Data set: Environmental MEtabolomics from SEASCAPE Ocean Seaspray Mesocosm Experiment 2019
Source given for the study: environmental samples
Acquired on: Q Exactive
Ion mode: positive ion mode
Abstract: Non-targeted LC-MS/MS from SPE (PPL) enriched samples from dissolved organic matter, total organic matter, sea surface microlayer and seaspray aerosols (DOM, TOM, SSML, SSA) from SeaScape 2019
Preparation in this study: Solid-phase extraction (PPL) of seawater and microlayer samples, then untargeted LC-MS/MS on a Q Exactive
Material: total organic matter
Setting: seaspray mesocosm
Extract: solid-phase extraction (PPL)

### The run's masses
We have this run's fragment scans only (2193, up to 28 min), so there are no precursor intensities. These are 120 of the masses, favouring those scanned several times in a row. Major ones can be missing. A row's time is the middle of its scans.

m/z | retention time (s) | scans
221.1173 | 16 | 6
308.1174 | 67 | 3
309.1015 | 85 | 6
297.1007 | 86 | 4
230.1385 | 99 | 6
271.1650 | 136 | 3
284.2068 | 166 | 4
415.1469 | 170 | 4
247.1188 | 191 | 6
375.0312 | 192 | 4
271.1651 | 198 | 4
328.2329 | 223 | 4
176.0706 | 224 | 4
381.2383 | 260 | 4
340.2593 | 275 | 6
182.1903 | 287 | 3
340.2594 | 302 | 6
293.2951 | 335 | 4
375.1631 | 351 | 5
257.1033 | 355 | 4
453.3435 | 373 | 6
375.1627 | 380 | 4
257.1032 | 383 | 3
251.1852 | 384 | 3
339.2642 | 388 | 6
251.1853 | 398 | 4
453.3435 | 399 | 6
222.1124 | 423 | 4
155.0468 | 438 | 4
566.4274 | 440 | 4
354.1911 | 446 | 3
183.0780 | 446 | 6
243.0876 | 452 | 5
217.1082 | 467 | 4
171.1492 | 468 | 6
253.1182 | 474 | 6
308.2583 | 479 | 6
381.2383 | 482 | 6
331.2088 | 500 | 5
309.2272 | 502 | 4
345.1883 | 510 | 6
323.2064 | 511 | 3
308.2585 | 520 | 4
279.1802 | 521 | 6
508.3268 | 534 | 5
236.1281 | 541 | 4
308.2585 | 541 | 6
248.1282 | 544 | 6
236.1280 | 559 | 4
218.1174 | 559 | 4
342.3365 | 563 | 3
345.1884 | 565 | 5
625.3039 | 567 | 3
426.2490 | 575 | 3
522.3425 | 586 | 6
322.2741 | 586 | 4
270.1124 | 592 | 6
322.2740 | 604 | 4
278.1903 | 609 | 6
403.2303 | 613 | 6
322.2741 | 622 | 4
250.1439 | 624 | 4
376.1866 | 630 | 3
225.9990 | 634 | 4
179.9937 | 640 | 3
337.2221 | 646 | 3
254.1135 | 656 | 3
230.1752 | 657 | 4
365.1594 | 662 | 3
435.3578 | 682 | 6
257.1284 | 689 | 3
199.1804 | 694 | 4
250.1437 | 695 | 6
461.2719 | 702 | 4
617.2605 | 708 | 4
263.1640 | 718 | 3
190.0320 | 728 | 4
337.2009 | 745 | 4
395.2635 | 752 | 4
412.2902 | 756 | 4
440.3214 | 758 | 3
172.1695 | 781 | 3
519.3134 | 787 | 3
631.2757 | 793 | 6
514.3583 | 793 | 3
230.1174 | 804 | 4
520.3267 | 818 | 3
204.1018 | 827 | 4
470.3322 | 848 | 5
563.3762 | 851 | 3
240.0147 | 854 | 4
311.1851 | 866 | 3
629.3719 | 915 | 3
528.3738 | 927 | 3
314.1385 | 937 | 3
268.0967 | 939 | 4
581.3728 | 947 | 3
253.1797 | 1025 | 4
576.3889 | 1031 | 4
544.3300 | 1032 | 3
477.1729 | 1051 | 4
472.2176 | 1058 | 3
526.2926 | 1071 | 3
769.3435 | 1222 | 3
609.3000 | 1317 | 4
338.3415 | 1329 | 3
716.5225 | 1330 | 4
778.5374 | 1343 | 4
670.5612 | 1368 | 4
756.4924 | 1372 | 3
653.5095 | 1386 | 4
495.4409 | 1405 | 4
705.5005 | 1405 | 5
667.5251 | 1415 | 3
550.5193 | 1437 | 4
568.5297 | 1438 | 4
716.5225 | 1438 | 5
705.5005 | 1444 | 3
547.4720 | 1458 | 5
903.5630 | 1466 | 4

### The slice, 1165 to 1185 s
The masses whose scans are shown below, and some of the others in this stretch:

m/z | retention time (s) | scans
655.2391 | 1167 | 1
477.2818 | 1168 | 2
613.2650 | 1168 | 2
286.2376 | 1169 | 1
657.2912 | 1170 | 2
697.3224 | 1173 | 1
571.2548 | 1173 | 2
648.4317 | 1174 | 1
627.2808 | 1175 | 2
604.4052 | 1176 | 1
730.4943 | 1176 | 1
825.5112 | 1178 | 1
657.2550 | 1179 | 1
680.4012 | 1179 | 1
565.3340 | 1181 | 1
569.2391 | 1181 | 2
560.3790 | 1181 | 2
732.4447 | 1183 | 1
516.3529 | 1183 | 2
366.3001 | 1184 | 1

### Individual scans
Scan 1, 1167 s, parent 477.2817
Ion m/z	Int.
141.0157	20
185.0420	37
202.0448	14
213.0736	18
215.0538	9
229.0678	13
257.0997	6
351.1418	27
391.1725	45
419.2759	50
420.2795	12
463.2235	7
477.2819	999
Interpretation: Ion C25H42NaO7+, likely [M+Na]+ of C25H42O7; structure open. (p = 0.88). Likely class: Benzene and substituted derivatives.
Peaks: 141.0157 C4H6NaO4+; 185.0420 C6H10NaO5+; 213.0736 C8H14NaO5+; 229.0678 C8H14NaO6+; 257.0997 C10H18NaO6+; 351.1418 C16H24NaO7+ (C9H18 lost); 391.1725 C19H28NaO7+ (C6H14 lost); 419.2759 C23H40NaO5+ (C2H2O2 lost); 477.2819 precursor

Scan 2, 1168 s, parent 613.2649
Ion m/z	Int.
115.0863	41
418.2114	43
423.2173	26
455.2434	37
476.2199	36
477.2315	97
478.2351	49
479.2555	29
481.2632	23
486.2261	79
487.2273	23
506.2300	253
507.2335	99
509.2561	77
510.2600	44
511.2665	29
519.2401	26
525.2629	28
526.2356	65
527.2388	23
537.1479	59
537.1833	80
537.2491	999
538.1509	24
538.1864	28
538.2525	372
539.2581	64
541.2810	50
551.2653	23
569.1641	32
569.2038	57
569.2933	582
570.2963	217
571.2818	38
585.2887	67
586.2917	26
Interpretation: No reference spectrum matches. Formula: undetermined.

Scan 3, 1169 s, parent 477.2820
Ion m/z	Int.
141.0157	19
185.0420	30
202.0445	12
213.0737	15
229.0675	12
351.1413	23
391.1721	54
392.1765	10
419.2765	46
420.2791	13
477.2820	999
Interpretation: Ion C25H42NaO7+, likely [M+Na]+ of C25H42O7; structure open. (p = 0.88). Likely class: Benzene and substituted derivatives.
Peaks: 141.0157 C4H6NaO4+; 185.0420 C6H10NaO5+; 213.0737 C8H14NaO5+; 229.0675 C8H14NaO6+; 351.1413 C16H24NaO7+ (C9H18 lost); 391.1721 C19H28NaO7+ (C6H14 lost); 419.2765 C23H40NaO5+ (C2H2O2 lost); 477.2820 precursor

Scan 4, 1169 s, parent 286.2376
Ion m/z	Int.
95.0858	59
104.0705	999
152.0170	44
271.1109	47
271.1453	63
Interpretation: Composition C16H32NO3+; not identified further. (p = 1.00).
Peaks: 95.0858 C7H11+ (C9H21NO3 lost); 104.0705 C4H10NO2+ (C12H22O lost)

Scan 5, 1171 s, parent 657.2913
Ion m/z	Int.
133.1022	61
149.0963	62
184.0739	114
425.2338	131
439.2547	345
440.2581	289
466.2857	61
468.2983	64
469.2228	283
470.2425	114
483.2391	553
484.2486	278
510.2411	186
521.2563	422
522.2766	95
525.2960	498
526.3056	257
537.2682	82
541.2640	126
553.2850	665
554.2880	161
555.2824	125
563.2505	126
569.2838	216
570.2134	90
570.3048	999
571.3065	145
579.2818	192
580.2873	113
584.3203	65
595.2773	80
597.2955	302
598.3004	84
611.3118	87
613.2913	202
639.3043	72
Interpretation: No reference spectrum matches. Formula: undetermined. By mass alone: 149.0963 C10H13O+.

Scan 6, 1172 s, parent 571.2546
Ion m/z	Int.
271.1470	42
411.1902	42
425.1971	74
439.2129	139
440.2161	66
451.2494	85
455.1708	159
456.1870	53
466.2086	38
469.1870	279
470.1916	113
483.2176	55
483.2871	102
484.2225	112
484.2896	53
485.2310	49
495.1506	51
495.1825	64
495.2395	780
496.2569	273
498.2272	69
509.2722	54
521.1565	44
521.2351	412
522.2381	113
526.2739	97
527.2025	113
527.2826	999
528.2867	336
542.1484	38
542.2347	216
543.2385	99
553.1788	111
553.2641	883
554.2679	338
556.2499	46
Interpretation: Ion formula probably C32H35N4O6+. This scan alone may not settle the call.

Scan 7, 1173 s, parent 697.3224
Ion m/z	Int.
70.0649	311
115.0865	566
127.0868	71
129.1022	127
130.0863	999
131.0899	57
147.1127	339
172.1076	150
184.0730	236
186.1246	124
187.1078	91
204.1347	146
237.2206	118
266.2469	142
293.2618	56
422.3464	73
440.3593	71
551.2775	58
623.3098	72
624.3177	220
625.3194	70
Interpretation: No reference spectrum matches. Formula: undetermined. By mass alone: 172.1076 C7H14N3O2+, 147.1127 C6H15N2O2+, 130.0863 C6H12NO2+, 129.1022 C6H13N2O+, 127.0868 C6H11N2O+, 115.0865 C5H11N2O+, 70.0649 C4H8N+. Commonly read as 70.0649 (proline immonium), though other structures fit.

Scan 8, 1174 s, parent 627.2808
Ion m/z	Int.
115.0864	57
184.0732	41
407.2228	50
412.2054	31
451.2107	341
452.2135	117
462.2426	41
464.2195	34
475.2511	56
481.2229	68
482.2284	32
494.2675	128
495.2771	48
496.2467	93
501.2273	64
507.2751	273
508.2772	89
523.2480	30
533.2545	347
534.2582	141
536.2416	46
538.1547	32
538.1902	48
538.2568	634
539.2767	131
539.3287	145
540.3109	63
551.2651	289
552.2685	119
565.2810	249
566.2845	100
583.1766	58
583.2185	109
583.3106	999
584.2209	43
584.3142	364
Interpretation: Ion formula probably C35H39N4O7+. This scan alone may not settle the call. (p = 0.69).
Peaks: 115.0864 C5H11N2O+; 407.2228 C27H27N4+; 451.2107 C27H31O6+ (C8H8N4O lost); 462.2426 C32H32NO2+ (C3H7N3O5 lost); 481.2229 C29H29N4O3+ (C6H10O4 lost); 538.2568 C32H34N4O4+•; 539.2767 C33H37N3O4+•; 551.2651 C33H35N4O4+ (C2H4O3 lost); 565.2810 C34H37N4O4+ (CH2O3 lost); 583.2185 C32H31N4O7+ (C3H8 lost)

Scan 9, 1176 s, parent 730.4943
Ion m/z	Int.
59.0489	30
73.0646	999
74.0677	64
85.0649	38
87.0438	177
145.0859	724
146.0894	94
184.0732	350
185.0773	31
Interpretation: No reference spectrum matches. Formula: undetermined. By mass alone: 145.0859 C7H13O3+, 87.0438 C4H7O2+, 73.0646 C4H9O+.

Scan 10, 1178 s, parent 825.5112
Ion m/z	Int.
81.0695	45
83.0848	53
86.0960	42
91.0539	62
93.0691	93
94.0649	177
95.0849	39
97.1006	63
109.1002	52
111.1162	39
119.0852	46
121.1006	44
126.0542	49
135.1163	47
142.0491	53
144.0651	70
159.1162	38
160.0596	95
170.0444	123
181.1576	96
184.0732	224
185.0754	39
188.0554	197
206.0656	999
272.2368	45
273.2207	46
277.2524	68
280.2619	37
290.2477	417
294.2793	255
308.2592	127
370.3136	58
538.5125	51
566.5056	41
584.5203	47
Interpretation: Ion C44H69N6O9+, likely [M+H]+ of C44H68N6O9; structure open. This ion alone may not settle the call. (p = 0.75).
Peaks: 81.0695 C6H9+; 83.0848 C6H11+; 86.0960 C5H12N+; 91.0539 C7H7+; 93.0691 C7H9+; 94.0649 C6H8N+; 97.1006 C7H13+; 109.1002 C8H13+; 119.0852 C9H11+; 121.1006 C9H13+; 126.0542 C6H8NO2+; 135.1163 C10H15+; 142.0491 C6H8NO3+; 144.0651 C6H10NO3+; 160.0596 C6H10NO4+; 170.0444 C7H8NO4+; 188.0554 C7H10NO5+; 206.0656 C7H12NO6+; 272.2368 C19H30N+; 273.2207 C19H29O+; 277.2524 C19H33O+; 290.2477 C19H32NO+; 294.2793 C19H36NO+

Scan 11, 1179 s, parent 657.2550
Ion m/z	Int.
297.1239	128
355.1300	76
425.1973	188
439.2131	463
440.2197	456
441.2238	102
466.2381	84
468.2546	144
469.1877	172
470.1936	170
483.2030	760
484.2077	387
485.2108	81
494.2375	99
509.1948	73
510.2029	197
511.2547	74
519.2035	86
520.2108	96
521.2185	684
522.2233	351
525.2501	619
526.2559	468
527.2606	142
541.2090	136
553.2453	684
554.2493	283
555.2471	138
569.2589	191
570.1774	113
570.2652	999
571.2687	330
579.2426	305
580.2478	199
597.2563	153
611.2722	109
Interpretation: Ion C35H37N4O9+, likely [M+H]+ of C35H36N4O9; structure open. (p = 0.89). Likely class: Tetrapyrroles and derivatives. This scan alone may not settle the call.
Peaks: 297.1239 C17H17N2O3+; 425.1973 C26H25N4O2+; 439.2131 C27H27N4O2+; 466.2381 C31H32NO3+ (C4H5N3O6 lost); 468.2546 C34H32N2+•; 469.1877 C27H25N4O4+ (C8H12O5 lost); 483.2030 C28H27N4O4+ (C7H10O5 lost); 484.2077 C25H30N3O7+ (C10H7NO2 lost); 509.1948 C32H29O6+ (C3H8N4O3 lost); 510.2029 C30H28N3O5+ (C5H9NO4 lost); 520.2108 C33H30NO5+ (C2H7N3O4 lost); 521.2185 C31H29N4O4+ (C4H8O5 lost); 522.2233 C28H32N3O7+ (C7H5NO2 lost); 525.2501 C31H33N4O4+ (C4H4O5 lost); 526.2559 C31H34N4O4+•; 570.1774 C35H26N2O6+•

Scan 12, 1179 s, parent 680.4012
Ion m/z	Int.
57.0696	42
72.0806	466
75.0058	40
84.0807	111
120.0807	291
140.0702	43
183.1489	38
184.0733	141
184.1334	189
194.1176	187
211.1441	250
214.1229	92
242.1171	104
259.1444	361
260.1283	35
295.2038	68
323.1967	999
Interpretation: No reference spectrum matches. Formula: undetermined. By mass alone: 120.0807 C8H10N+, 84.0807 C5H10N+, 72.0806 C4H10N+. Commonly read as 120.0807 (phenylalanine immonium), though other structures fit.

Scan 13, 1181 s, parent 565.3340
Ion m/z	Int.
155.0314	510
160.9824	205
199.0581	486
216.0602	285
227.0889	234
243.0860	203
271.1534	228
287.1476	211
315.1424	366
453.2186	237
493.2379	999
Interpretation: Composition C29H50NaO9+; not identified further. This ion alone may not settle the call.

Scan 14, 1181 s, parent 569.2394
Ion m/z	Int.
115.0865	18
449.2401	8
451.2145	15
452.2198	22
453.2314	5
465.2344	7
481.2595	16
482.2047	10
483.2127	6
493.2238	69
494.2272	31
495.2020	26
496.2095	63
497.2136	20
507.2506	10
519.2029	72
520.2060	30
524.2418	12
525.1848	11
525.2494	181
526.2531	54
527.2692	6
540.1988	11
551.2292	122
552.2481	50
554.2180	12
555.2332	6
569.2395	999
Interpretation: Ion C32H33N4O6+, likely [M+H]+ of C32H32N4O6; structure open. (p = 0.92). Likely class: Tetrapyrroles and derivatives.
Peaks: 115.0865 C5H11N2O+; 481.2595 C30H33N4O2+ (C2O4 lost); 493.2238 C30H29N4O3+ (C2H4O3 lost); 495.2020 C29H27N4O4+ (C3H6O2 lost); 496.2095 C29H28N4O4+•; 519.2029 C31H27N4O4+; 525.2494 C31H33N4O4+ (CO2 lost); 551.2292 C32H31N4O5+ (H2O lost); 569.2395 precursor

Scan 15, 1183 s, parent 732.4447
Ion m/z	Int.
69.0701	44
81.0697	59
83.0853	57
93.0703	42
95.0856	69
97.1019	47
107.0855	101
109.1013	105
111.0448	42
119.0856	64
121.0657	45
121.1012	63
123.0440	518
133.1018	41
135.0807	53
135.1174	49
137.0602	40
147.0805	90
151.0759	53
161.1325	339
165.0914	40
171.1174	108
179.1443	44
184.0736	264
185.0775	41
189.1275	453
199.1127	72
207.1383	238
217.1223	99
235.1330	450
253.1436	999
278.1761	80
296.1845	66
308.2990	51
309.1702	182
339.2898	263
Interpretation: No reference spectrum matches. Formula: undetermined. By mass alone: 161.1325 C12H17+, 135.0807 C9H11O+, 123.0440 C7H7O2+, 121.1012 C9H13+, 119.0856 C9H11+, 109.1013 C8H13+, 107.0855 C8H11+, 95.0856 C7H11+, 83.0853 C6H11+, 81.0697 C6H9+.

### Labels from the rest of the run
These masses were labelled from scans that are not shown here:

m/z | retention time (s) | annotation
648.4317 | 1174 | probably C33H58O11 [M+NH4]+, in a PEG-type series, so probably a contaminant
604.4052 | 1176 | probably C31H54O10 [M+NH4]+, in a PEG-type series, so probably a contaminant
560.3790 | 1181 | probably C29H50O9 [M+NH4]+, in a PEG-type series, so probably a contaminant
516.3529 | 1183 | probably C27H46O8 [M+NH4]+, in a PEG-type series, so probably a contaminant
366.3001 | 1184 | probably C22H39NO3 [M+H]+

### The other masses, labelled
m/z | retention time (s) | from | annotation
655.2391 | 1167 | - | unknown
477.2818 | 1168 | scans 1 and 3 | probably C25H42O7 [M+Na]+
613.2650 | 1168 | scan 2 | unknown
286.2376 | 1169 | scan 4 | C16H32NO3+
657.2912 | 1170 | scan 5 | unknown
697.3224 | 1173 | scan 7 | unknown
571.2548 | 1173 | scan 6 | tentatively C32H35N4O6+
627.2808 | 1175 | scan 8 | tentatively C35H39N4O7+
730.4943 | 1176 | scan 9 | unknown
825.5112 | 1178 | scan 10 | probably C44H68N6O9 [M+H]+
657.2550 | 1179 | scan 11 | probably C35H36N4O9 [M+H]+
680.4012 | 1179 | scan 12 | unknown
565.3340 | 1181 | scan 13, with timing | probably [M+Na]+ of the molecule that gives 560.3790 (C29H50O9), in a PEG-type series, so probably a contaminant
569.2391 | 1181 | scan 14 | probably C32H32N4O6 [M+H]+
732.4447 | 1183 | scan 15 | unknown

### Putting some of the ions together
- At 1181 s, 2 masses probably come from one molecule, C29H50O9, in a PEG-type series, so probably a contaminant: 560.3790 [M+NH4]+ and 565.3340 [M+Na]+.